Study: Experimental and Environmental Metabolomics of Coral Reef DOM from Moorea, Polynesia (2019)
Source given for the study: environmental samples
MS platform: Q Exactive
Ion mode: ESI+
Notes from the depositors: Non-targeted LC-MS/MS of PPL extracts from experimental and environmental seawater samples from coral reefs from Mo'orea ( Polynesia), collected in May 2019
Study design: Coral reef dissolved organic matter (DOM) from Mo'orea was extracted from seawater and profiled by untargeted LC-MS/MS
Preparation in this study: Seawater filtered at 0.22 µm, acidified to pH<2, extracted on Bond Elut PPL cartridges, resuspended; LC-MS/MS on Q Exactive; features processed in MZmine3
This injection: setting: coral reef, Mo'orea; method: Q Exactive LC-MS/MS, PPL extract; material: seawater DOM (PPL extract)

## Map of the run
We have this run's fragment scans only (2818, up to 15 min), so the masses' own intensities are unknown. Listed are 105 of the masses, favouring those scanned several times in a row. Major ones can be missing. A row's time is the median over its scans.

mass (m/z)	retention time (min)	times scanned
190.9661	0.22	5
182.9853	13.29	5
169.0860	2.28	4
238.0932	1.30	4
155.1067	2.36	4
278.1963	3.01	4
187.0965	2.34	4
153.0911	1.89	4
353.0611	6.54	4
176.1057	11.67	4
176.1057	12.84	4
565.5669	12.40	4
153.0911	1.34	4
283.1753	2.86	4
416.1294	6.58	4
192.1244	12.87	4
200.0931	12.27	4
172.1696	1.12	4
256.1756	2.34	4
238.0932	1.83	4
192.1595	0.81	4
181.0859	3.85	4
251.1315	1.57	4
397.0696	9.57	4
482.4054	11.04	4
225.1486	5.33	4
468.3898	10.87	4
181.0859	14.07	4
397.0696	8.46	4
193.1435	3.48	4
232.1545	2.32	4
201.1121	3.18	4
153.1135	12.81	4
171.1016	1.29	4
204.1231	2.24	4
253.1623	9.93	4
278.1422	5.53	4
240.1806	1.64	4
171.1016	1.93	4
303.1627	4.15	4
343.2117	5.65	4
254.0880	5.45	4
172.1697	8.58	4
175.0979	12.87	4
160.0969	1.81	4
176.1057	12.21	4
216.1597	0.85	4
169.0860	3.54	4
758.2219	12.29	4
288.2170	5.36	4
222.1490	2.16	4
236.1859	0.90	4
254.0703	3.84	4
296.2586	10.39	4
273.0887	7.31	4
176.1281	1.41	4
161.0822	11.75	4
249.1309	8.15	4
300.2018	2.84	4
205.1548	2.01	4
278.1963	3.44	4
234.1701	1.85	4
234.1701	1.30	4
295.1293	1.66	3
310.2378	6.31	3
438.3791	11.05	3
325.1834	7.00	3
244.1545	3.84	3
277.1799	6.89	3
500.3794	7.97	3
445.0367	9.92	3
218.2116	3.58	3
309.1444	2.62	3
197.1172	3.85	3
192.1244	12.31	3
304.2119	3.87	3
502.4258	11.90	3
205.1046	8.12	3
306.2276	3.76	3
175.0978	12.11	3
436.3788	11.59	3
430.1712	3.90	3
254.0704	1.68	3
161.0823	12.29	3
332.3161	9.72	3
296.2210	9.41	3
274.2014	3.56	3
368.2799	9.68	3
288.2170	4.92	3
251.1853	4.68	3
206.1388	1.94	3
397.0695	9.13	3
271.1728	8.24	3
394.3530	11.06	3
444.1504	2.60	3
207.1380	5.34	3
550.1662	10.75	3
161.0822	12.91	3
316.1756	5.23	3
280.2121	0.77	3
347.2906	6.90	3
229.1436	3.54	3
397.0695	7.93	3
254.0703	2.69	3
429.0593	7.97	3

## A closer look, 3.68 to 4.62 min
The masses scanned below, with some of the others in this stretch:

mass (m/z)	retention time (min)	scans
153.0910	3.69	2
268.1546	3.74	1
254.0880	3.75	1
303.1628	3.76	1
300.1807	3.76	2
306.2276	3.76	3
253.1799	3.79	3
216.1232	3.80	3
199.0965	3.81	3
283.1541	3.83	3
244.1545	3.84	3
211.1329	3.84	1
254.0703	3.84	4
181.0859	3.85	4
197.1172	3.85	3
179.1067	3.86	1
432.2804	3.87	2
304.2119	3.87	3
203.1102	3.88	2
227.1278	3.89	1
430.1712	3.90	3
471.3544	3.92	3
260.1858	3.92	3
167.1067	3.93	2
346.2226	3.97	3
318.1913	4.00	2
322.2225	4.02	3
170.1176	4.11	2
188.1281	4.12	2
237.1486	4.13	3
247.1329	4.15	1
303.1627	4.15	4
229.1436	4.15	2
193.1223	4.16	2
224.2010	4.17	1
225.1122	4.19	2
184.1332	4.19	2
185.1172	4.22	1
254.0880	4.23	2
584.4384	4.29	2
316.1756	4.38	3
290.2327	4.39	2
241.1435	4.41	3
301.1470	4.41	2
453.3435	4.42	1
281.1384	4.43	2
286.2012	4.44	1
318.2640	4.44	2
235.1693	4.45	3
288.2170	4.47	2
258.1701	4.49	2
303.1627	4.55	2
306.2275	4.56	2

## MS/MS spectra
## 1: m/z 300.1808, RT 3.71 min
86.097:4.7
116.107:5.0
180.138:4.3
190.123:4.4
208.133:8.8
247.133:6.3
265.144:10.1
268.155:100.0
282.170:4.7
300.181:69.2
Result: The ion is C15H26NO5+.
Fragment ions:
  86.097: C5H12N+
  116.107: C6H14NO+
  180.138: C11H18NO+
  190.123: C12H16NO+
  208.133: C12H18NO2+ (loss of C3H8O3)
  247.133: C15H19O3+ (loss of 2 H2O + NH3)
  265.144: C15H21O4+ (loss of H2O + NH3)
  268.155: C14H22NO4+ (loss of CH4O)
  282.170: C15H24NO4+ (loss of H2O)
  300.181: C15H26NO5+ precursor

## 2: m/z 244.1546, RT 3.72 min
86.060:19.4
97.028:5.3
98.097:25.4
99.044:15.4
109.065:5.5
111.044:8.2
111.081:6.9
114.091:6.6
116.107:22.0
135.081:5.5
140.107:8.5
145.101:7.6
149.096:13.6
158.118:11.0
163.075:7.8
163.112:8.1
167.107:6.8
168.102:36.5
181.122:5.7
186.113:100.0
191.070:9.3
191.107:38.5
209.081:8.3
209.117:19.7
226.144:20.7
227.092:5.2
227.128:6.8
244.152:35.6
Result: The ion is C12H22NO4+.
Fragment ions:
  97.028: C5H5O2+
  99.044: C5H7O2+
  109.065: C7H9O+
  111.044: C6H7O2+
  111.081: C7H11O+
  135.081: C9H11O+
  145.101: C11H13+
  149.096: C10H13O+
  158.118: C8H16NO2+ (loss of C4H6O2)
  163.075: C10H11O2+
  163.112: C11H15O+
  167.107: C10H15O2+ (loss of C2H7NO2)
  168.102: C9H14NO2+ (loss of C3H8O2)
  181.122: C11H17O2+ (loss of CH5NO2)
  186.113: C9H16NO3+ (loss of C3H6O)
  191.107: C12H15O2+ (loss of 2 H2O + NH3)
  209.117: C12H17O3+ (loss of H2O + NH3)
  226.144: C12H20NO3+ (loss of H2O)
  227.128: C12H19O4+ (loss of NH3)
  244.152: C12H22NO4+ precursor

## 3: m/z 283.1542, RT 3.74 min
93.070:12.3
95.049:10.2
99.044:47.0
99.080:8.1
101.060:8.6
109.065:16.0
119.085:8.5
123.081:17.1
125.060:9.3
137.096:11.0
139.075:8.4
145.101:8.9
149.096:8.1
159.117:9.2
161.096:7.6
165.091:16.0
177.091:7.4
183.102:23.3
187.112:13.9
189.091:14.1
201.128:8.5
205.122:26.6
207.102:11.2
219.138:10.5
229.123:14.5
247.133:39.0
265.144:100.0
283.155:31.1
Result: The ion is C15H23O5+.
Fragment ions:
  93.070: C7H9+
  95.049: C6H7O+
  99.044: C5H7O2+
  99.080: C6H11O+
  101.060: C5H9O2+
  109.065: C7H9O+
  119.085: C9H11+
  125.060: C7H9O2+
  137.096: C9H13O+
  139.075: C8H11O2+
  145.101: C11H13+
  149.096: C10H13O+
  159.117: C12H15+
  161.096: C11H13O+
  165.091: C10H13O2+
  177.091: C11H13O2+
  183.102: C10H15O3+
  187.112: C13H15O+
  189.091: C12H13O2+
  201.128: C14H17O+
  205.122: C13H17O2+ (loss of C2H6O3)
  207.102: C12H15O3+ (loss of C3H8O2)
  219.138: C14H19O2+ (loss of CH2O2 + H2O)
  229.123: C15H17O2+ (loss of 3 H2O)
  247.133: C15H19O3+ (loss of 2 H2O)
  265.144: C15H21O4+ (loss of H2O)
  283.155: C15H23O5+ precursor

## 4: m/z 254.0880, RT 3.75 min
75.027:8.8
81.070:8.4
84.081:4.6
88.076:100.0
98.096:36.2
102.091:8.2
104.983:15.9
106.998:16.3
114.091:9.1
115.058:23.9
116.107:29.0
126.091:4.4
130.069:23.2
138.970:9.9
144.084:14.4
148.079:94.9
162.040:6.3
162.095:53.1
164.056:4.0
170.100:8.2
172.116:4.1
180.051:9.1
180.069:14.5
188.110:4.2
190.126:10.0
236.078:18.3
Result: Ion formula probably C9H20NO3S2+.
Fragment ions:
  75.027: C3H7S+
  81.070: C6H9+
  84.081: C5H10N+
  88.076: C4H10NO+
  98.096: C6H12N+
  102.091: C5H12NO+
  104.983: C3H5S2+
  106.998: C3H7S2+
  114.091: C6H12NO+
  115.058: C6H11S+
  116.107: C6H14NO+
  126.091: C7H12NO+
  130.069: C6H12NS+
  144.084: C7H14NS+
  148.079: C6H14NOS+
  162.040: C6H12NS2+ (loss of C3H8O3)
  162.095: C7H16NOS+ (loss of C2H4O2S)
  164.056: C6H14NS2+ (loss of C3H6O3)
  170.100: C9H16NS+
  172.116: C9H18NS+ (loss of H2O3S)
  180.051: C6H14NOS2+ (loss of C3H6O2)
  180.069: C6H14NO3S+ (loss of C3H6S)
  188.110: C9H18NOS+ (loss of H2O2S)
  190.126: C9H20NOS+ (loss of O2S)
  236.078: C9H18NO2S2+ (loss of H2O)

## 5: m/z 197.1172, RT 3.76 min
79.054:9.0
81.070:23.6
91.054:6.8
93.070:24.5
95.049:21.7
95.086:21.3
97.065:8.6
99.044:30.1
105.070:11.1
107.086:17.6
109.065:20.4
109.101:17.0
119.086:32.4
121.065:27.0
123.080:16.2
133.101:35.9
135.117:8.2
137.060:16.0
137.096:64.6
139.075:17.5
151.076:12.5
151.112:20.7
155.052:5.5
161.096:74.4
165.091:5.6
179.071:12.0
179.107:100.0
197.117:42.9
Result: [M+H]+ of C11H16O3. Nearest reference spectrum Loliolide, CC1(C)CC(O)CC2(C)OC(=O)C=C12; the fit is partial, so an isomer is as likely.
Fragment ions:
  79.054: C6H7+
  81.070: C6H9+
  91.054: C7H7+
  93.070: C7H9+
  95.049: C6H7O+
  95.086: C7H11+
  99.044: C5H7O2+ (loss of C6H10O)
  105.070: C8H9+ (loss of C3H8O3)
  107.086: C8H11+ (loss of C3H6O3)
  109.065: C7H9O+ (loss of C4H8O2)
  109.101: C8H13+ (loss of C3H4O3)
  119.086: C9H11+ (loss of C2H6O3)
  121.065: C8H9O+ (loss of C3H8O2)
  133.101: C10H13+ (loss of CH2O2 + H2O)
  135.117: C10H15+ (loss of CH2O3)
  137.060: C8H9O2+ (loss of C3H8O)
  137.096: C9H13O+ (loss of C2H4O2)
  151.076: C9H11O2+ (loss of C2H6O)
  151.112: C10H15O+ (loss of CH2O2)
  161.096: C11H13O+ (loss of 2 H2O)
  179.107: C11H15O2+ (loss of H2O)
  197.117: C11H17O3+ precursor

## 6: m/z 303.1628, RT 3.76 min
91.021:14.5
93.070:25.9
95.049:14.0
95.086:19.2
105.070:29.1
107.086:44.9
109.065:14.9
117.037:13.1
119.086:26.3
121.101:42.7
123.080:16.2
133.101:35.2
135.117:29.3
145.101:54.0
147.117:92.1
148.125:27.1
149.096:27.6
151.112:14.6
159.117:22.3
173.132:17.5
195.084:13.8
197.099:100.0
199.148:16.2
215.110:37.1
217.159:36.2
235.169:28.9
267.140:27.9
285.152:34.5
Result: Ion C15H27O4S+; neutral C15H26O4S, RDBE 3; structure open.
Fragment ions:
  91.021: C3H7OS+
  93.070: C7H9+
  95.049: C6H7O+
  95.086: C7H11+
  105.070: C8H9+
  107.086: C8H11+
  109.065: C7H9O+
  117.037: C5H9OS+
  119.086: C9H11+
  133.101: C10H13+
  135.117: C10H15+
  145.101: C11H13+
  147.117: C11H15+
  148.125: C11H16+•
  149.096: C10H13O+
  151.112: C10H15O+
  159.117: C12H15+
  173.132: C13H17+
  197.099: C11H17OS+
  199.148: C15H19+
  215.110: C11H19O2S+ (loss of C4H8O2)
  217.159: C15H21O+
  235.169: C15H23O2+
  285.152: C15H25O3S+ (loss of H2O)

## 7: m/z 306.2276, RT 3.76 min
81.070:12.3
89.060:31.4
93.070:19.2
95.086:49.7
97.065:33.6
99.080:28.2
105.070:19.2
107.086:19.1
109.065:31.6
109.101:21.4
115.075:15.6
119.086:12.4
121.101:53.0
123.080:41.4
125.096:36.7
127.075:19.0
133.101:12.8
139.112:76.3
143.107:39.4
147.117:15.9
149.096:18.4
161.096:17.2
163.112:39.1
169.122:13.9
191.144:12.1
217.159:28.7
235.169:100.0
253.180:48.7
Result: Likely formula C15H28O5 ([M+NH4]+, ion C15H32NO5+).
Fragment ions:
  81.070: C6H9+
  89.060: C4H9O2+
  93.070: C7H9+
  95.086: C7H11+
  97.065: C6H9O+
  99.080: C6H11O+
  105.070: C8H9+
  107.086: C8H11+
  109.065: C7H9O+
  109.101: C8H13+
  115.075: C6H11O2+
  119.086: C9H11+
  125.096: C8H13O+
  127.075: C7H11O2+
  133.101: C10H13+
  139.112: C9H15O+
  143.107: C8H15O2+
  147.117: C11H15+
  149.096: C10H13O+
  161.096: C11H13O+
  163.112: C11H15O+
  191.144: C13H19O+
  217.159: C15H21O+
  235.169: C15H23O2+
  253.180: C15H25O3+ (loss of 2 H2O + NH3)

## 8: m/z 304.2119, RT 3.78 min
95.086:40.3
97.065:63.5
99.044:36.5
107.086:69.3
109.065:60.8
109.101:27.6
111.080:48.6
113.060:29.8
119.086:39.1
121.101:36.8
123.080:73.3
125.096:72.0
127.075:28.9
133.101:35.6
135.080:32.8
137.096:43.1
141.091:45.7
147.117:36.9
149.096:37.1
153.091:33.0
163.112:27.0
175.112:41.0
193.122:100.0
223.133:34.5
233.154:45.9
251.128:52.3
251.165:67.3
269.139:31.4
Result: Likely formula C15H26O5 ([M+NH4]+, ion C15H30NO5+).
Fragment ions:
  95.086: C7H11+
  97.065: C6H9O+
  99.044: C5H7O2+
  107.086: C8H11+
  109.065: C7H9O+
  109.101: C8H13+
  111.080: C7H11O+
  113.060: C6H9O2+
  119.086: C9H11+
  125.096: C8H13O+
  127.075: C7H11O2+
  133.101: C10H13+
  135.080: C9H11O+
  137.096: C9H13O+
  141.091: C8H13O2+
  147.117: C11H15+
  149.096: C10H13O+
  153.091: C9H13O2+
  163.112: C11H15O+
  175.112: C12H15O+
  193.122: C12H17O2+
  223.133: C13H19O3+
  233.154: C15H21O2+
  251.165: C15H23O3+ (loss of 2 H2O + NH3)

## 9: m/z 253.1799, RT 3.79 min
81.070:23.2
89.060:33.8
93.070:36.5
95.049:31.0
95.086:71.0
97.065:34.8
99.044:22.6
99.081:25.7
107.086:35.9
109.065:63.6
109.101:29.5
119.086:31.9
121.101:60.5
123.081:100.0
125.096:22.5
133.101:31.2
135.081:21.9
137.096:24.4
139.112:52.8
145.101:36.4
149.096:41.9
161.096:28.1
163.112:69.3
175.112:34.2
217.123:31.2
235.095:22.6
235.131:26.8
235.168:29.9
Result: The ion is C15H25O3+.
Fragment ions:
  81.070: C6H9+
  93.070: C7H9+
  95.049: C6H7O+
  95.086: C7H11+
  97.065: C6H9O+
  99.044: C5H7O2+
  99.081: C6H11O+
  107.086: C8H11+
  109.065: C7H9O+
  109.101: C8H13+
  119.086: C9H11+
  125.096: C8H13O+
  133.101: C10H13+
  135.081: C9H11O+
  137.096: C9H13O+
  139.112: C9H15O+
  149.096: C10H13O+
  163.112: C11H15O+ (loss of C4H10O2)
  175.112: C12H15O+
  235.168: C15H23O2+ (loss of H2O)

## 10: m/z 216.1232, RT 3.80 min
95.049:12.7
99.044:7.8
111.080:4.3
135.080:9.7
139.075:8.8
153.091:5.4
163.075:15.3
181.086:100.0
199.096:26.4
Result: Likely formula C10H14O4 ([M+NH4]+, ion C10H18NO4+).
Fragment ions:
  95.049: C6H7O+
  99.044: C5H7O2+
  111.080: C7H11O+
  135.080: C9H11O+
  139.075: C8H11O2+ (loss of C2H7NO2)
  153.091: C9H13O2+ (loss of CH5NO2)
  163.075: C10H11O2+ (loss of 2 H2O + NH3)
  181.086: C10H13O3+ (loss of H2O + NH3)
  199.096: C10H15O4+ (loss of NH3)

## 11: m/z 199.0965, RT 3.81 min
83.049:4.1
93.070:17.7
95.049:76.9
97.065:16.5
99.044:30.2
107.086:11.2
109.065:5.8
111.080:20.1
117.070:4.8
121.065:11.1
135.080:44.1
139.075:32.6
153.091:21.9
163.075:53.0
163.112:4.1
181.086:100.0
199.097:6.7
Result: Comes out with scan 10, and the two masses fit one molecule, C10H14O4, as [M+NH4]+ there and [M+H]+ here. The ion is then C10H15O4+.
Fragment ions:
  83.049: C5H7O+
  93.070: C7H9+
  95.049: C6H7O+
  97.065: C6H9O+
  99.044: C5H7O2+
  107.086: C8H11+ (loss of C2H4O4)
  109.065: C7H9O+ (loss of C3H6O3)
  111.080: C7H11O+ (loss of C3H4O3)
  121.065: C8H9O+ (loss of C2H6O3)
  135.080: C9H11O+ (loss of CH2O2 + H2O)
  139.075: C8H11O2+ (loss of C2H4O2)
  153.091: C9H13O2+ (loss of CH2O2)
  163.075: C10H11O2+ (loss of 2 H2O)
  181.086: C10H13O3+ (loss of H2O)
  199.097: C10H15O4+ precursor

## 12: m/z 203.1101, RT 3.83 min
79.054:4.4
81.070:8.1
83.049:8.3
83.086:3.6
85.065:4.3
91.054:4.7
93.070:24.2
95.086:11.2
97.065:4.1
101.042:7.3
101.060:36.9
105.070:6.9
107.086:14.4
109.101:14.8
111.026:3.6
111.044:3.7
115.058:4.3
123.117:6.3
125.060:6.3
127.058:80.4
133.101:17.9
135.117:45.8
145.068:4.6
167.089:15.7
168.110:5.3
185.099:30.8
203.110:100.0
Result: The ion is C10H19O2S+.
Fragment ions:
  79.054: C6H7+
  81.070: C6H9+
  83.049: C5H7O+
  83.086: C6H11+
  85.065: C5H9O+
  91.054: C7H7+
  93.070: C7H9+
  95.086: C7H11+
  97.065: C6H9O+
  101.042: C5H9S+
  101.060: C5H9O2+
  105.070: C8H9+
  107.086: C8H11+
  109.101: C8H13+ (loss of C2H6O2S)
  111.026: C6H7S+
  111.044: C6H7O2+
  115.058: C6H11S+ (loss of C4H8O2)
  123.117: C9H15+ (loss of CH4O2S)
  125.060: C7H9O2+
  127.058: C7H11S+ (loss of C3H8O2)
  133.101: C10H13+
  135.117: C10H15+
  145.068: C7H13OS+ (loss of C3H6O)
  167.089: C10H15S+ (loss of 2 H2O)
  185.099: C10H17OS+ (loss of H2O)
  203.110: C10H19O2S+ precursor

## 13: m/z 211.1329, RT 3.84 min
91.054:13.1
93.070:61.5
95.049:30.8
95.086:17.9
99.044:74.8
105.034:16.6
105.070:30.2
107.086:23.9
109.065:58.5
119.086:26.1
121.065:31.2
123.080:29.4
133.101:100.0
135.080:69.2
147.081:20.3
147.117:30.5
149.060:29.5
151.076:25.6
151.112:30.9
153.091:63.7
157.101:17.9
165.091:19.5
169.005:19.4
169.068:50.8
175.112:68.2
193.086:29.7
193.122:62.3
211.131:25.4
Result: The ion is C12H19O3+.
Fragment ions:
  91.054: C7H7+
  93.070: C7H9+
  95.049: C6H7O+
  95.086: C7H11+
  99.044: C5H7O2+
  105.034: C7H5O+
  105.070: C8H9+
  107.086: C8H11+
  109.065: C7H9O+
  119.086: C9H11+ (loss of C3H8O3)
  121.065: C8H9O+ (loss of C4H10O2)
  133.101: C10H13+ (loss of C2H6O3)
  135.080: C9H11O+ (loss of C3H8O2)
  147.081: C10H11O+
  147.117: C11H15+ (loss of CH2O2 + H2O)
  149.060: C9H9O2+
  151.076: C9H11O2+ (loss of C3H8O)
  151.112: C10H15O+ (loss of C2H4O2)
  153.091: C9H13O2+ (loss of C3H6O)
  157.101: C12H13+ (loss of 3 H2O)
  165.091: C10H13O2+ (loss of C2H6O)
  175.112: C12H15O+ (loss of 2 H2O)
  193.122: C12H17O2+ (loss of H2O)
  211.131: C12H19O3+ precursor

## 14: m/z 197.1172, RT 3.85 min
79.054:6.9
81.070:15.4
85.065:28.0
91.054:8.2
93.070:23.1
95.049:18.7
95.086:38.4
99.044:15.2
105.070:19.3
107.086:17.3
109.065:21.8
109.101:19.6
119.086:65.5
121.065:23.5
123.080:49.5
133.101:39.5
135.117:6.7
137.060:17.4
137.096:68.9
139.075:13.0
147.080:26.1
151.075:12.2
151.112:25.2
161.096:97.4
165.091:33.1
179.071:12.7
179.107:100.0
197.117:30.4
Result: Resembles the [M+H-H2O]+ spectrum of 5-(6-Methyl-6-hydroxyheptyl)furan-2(5H)-one (CC(C)(O)CCCCCC1C=CC(=O)O1, m/z 195.1380); the precursor differs by +O -CH2. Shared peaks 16, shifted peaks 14. Ion formula C11H17O3+. The link is tentative.
Fragment ions:
  79.054: C6H7+
  81.070: C6H9+
  85.065: C5H9O+
  93.070: C7H9+
  95.049: C6H7O+
  95.086: C7H11+
  99.044: C5H7O2+ (loss of C6H10O)
  105.070: C8H9+ (loss of C3H8O3)
  107.086: C8H11+ (loss of C3H6O3)
  109.065: C7H9O+ (loss of C4H8O2)
  109.101: C8H13+ (loss of C3H4O3)
  119.086: C9H11+ (loss of C2H6O3)
  121.065: C8H9O+ (loss of C3H8O2)
  133.101: C10H13+ (loss of CH2O2 + H2O)
  135.117: C10H15+ (loss of CH2O3)
  137.060: C8H9O2+ (loss of C3H8O)
  137.096: C9H13O+ (loss of C2H4O2)
  139.075: C8H11O2+ (loss of C3H6O)
  151.075: C9H11O2+ (loss of C2H6O)
  151.112: C10H15O+ (loss of CH2O2)
  161.096: C11H13O+ (loss of 2 H2O)
  179.107: C11H15O2+ (loss of H2O)
  197.117: C11H17O3+ precursor

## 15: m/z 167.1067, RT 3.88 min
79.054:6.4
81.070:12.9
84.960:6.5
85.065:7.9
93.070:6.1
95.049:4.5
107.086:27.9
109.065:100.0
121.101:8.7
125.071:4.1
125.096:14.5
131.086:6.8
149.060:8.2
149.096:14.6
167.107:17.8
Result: The ion is C10H15O2+.
Fragment ions:
  79.054: C6H7+ (loss of C4H8O2)
  81.070: C6H9+ (loss of C4H6O2)
  85.065: C5H9O+ (loss of C5H6O)
  93.070: C7H9+ (loss of C3H6O2)
  95.049: C6H7O+ (loss of C4H8O)
  107.086: C8H11+ (loss of C2H4O2)
  109.065: C7H9O+ (loss of C3H6O)
  125.096: C8H13O+ (loss of C2H2O)
  131.086: C10H11+ (loss of 2 H2O)
  149.096: C10H13O+ (loss of H2O)
  167.107: C10H15O2+ precursor

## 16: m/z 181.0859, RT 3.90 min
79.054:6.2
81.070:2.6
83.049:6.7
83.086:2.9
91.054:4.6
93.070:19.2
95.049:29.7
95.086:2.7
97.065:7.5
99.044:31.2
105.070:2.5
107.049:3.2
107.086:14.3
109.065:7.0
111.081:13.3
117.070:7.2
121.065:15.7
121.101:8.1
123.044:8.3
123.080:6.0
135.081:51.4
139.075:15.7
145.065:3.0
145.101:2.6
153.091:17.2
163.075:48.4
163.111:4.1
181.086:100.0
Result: Elutes with scan 10, and the two masses fit one molecule, C10H14O4, as [M+NH4]+ there and [M+H-H2O]+ here. The ion is then C10H13O3+.
Fragment ions:
  79.054: C6H7+
  81.070: C6H9+
  83.049: C5H7O+ (loss of C5H6O2)
  93.070: C7H9+ (loss of C3H4O3)
  95.049: C6H7O+ (loss of C4H6O2)
  97.065: C6H9O+ (loss of C4H4O2)
  107.049: C7H7O+ (loss of C3H6O2)
  107.086: C8H11+ (loss of C2H2O3)
  111.081: C7H11O+ (loss of C3H2O2)
  121.065: C8H9O+ (loss of C2H4O2)
  123.044: C7H7O2+ (loss of C3H6O)
  135.081: C9H11O+ (loss of CH2O2)
  139.075: C8H11O2+ (loss of C2H2O)
  153.091: C9H13O2+ (loss of CO)
  163.075: C10H11O2+ (loss of H2O)
  181.086: C10H13O3+ precursor

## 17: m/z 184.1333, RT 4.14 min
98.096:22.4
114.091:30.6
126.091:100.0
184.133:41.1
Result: Likely formula C10H17NO2 ([M+H]+, ion C10H18NO2+).
Structure candidates for C10H17NO2 [M+H]+, most likely first:
  1-(3-oxobutyl)azepan-2-one, CC(=O)CCN1CCCCCC1=O (0.32)
  other (0.68)
Fragment ions:
  98.096: C6H12N+ (loss of C4H6O2)
  114.091: C6H12NO+ (loss of C4H6O)
  126.091: C7H12NO+ (loss of C3H6O)
  184.133: C10H18NO2+ precursor

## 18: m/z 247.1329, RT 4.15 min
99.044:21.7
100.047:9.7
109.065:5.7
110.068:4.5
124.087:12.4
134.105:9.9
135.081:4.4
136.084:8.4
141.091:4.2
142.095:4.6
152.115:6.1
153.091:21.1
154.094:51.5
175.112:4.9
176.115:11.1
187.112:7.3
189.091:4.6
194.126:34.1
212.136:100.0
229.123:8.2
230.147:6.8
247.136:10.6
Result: Ion formula probably C15H19O3+. Some main peaks are unassigned, so the spectrum may be mixed.

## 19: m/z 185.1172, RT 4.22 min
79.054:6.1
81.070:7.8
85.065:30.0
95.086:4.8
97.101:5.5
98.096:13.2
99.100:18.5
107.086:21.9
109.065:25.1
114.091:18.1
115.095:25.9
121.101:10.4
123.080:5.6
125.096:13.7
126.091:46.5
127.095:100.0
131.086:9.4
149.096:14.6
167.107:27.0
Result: Likely formula C10H16O3 ([M+H]+, ion C10H17O3+). Some main peaks are unassigned, so the spectrum may be mixed.

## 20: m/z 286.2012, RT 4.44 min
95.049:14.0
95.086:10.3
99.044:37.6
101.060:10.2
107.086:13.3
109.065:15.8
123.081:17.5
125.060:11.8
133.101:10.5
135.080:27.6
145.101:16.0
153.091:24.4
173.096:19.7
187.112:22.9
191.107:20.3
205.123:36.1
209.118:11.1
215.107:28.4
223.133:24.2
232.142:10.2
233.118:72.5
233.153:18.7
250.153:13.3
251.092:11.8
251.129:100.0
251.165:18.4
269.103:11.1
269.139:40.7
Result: Ion formula probably C15H28NO4+.
Fragment ions:
  95.049: C6H7O+
  95.086: C7H11+
  99.044: C5H7O2+
  101.060: C5H9O2+
  107.086: C8H11+
  109.065: C7H9O+
  125.060: C7H9O2+
  133.101: C10H13+
  135.080: C9H11O+
  145.101: C11H13+
  153.091: C9H13O2+
  173.096: C12H13O+
  187.112: C13H15O+
  191.107: C12H15O2+
  205.123: C13H17O2+
  209.118: C12H17O3+
  223.133: C13H19O3+
  233.153: C15H21O2+ (loss of 2 H2O + NH3)
  251.165: C15H23O3+ (loss of H2O + NH3)

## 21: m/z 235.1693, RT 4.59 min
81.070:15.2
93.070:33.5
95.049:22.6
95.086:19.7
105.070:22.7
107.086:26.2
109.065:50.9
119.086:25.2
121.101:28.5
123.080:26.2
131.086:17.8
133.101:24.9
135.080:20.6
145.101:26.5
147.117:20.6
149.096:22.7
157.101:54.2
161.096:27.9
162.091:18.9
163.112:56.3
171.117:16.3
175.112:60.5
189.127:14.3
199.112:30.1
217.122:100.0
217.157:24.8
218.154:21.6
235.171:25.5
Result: The ion is C15H23O2+.
Fragment ions:
  81.070: C6H9+
  93.070: C7H9+
  95.049: C6H7O+
  95.086: C7H11+
  105.070: C8H9+
  107.086: C8H11+
  109.065: C7H9O+
  119.086: C9H11+
  131.086: C10H11+
  133.101: C10H13+
  135.080: C9H11O+
  145.101: C11H13+ (loss of C4H10O2)
  147.117: C11H15+ (loss of C4H8O2)
  149.096: C10H13O+ (loss of C5H10O)
  157.101: C12H13+
  161.096: C11H13O+ (loss of C4H10O)
  163.112: C11H15O+ (loss of C4H8O)
  171.117: C13H15+
  175.112: C12H15O+ (loss of C3H8O)
  189.127: C13H17O+ (loss of C2H6O)
  235.171: C15H23O2+ precursor

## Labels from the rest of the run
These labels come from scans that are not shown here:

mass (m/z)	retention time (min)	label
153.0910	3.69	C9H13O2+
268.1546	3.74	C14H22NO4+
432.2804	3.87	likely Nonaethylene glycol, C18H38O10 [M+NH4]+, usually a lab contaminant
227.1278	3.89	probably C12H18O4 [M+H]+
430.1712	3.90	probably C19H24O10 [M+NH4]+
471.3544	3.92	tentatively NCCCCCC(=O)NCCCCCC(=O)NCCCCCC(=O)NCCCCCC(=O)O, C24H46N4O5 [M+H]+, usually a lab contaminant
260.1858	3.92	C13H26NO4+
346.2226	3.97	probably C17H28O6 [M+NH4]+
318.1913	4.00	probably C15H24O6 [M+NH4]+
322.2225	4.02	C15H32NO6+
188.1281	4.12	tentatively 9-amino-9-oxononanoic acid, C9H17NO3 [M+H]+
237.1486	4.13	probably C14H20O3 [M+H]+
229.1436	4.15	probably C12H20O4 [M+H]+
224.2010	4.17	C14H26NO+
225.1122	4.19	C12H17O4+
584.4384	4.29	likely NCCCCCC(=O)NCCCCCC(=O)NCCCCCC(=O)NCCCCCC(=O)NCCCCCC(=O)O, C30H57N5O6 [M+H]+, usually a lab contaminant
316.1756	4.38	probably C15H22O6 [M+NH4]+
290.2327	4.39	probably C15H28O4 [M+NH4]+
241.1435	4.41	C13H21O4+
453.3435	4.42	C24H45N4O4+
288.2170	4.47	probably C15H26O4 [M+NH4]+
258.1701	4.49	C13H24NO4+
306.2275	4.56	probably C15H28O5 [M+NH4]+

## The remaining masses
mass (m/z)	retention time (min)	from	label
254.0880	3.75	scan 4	tentatively C9H20NO3S2+
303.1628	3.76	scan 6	C15H27O4S+
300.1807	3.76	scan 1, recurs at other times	C15H26NO5+ (perhaps background, or a peak's tail)
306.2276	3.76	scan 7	probably C15H28O5 [M+NH4]+
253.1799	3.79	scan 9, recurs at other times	C15H25O3+ (perhaps background, or a peak's tail)
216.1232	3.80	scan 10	probably C10H14O4 [M+NH4]+
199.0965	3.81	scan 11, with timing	probably [M+H]+ of the molecule that gives 216.1232 (C10H14O4)
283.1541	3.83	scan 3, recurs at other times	C15H23O5+ (perhaps background, or a peak's tail)
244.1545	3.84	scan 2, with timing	probably [M+NH4]+ of the molecule that gives 227.1278 (C12H18O4)
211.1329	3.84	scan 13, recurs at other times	C12H19O3+ (perhaps background, or a peak's tail)
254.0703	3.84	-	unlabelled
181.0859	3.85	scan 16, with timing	probably [M+H-H2O]+ of the molecule that gives 216.1232 (C10H14O4)
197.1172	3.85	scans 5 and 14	tentatively Loliolide or an isomer, C11H16O3 [M+H]+
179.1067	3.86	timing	probably [M+H-H2O]+ of the molecule that gives 197.1172 (tentatively Loliolide or an isomer)
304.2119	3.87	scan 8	probably C15H26O5 [M+NH4]+
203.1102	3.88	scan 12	C10H19O2S+
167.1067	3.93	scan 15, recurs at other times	C10H15O2+ (perhaps background, or a peak's tail)
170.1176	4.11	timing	probably [M+H-H2O]+ of the molecule that gives 188.1281 (tentatively 9-amino-9-oxononanoic acid)
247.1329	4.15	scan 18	tentatively C15H19O3+ (the spectrum may be mixed)
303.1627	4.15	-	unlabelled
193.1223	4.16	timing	probably [M+H-2H2O]+ of the molecule that gives 229.1436 (C12H20O4)
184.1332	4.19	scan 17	probably C10H17NO2 [M+H]+
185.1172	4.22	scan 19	probably C10H16O3 [M+H]+ (the spectrum may be mixed)
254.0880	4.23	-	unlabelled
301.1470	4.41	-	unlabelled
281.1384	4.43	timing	probably [M+H-H2O]+ of the molecule that gives 316.1756 (C15H22O6)
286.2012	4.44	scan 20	tentatively C15H28NO4+
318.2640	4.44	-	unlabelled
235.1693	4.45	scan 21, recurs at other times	C15H23O2+ (perhaps background, or a peak's tail)
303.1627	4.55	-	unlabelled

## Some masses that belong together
- At 3.80 min, 3 masses probably come from one molecule, C10H14O4: 216.1232 [M+NH4]+, 199.0965 [M+H]+ and 181.0859 [M+H-H2O]+.
- At 3.85 min, 2 masses probably come from one molecule, tentatively Loliolide or an isomer (C11H16O3): 197.1172 [M+H]+ and 179.1067 [M+H-H2O]+.
- At 3.89 min, 2 masses probably come from one molecule, C12H18O4: 227.1278 [M+H]+ and 244.1545 [M+NH4]+.
- At 4.12 min, 2 masses probably come from one molecule, tentatively 9-amino-9-oxononanoic acid (C9H17NO3): 188.1281 [M+H]+ and 170.1176 [M+H-H2O]+.
- At 4.15 min, 2 masses probably come from one molecule, C12H20O4: 229.1436 [M+H]+ and 193.1223 [M+H-2H2O]+.
- At 4.38 min, 2 masses probably come from one molecule, C15H22O6: 316.1756 [M+NH4]+ and 281.1384 [M+H-H2O]+.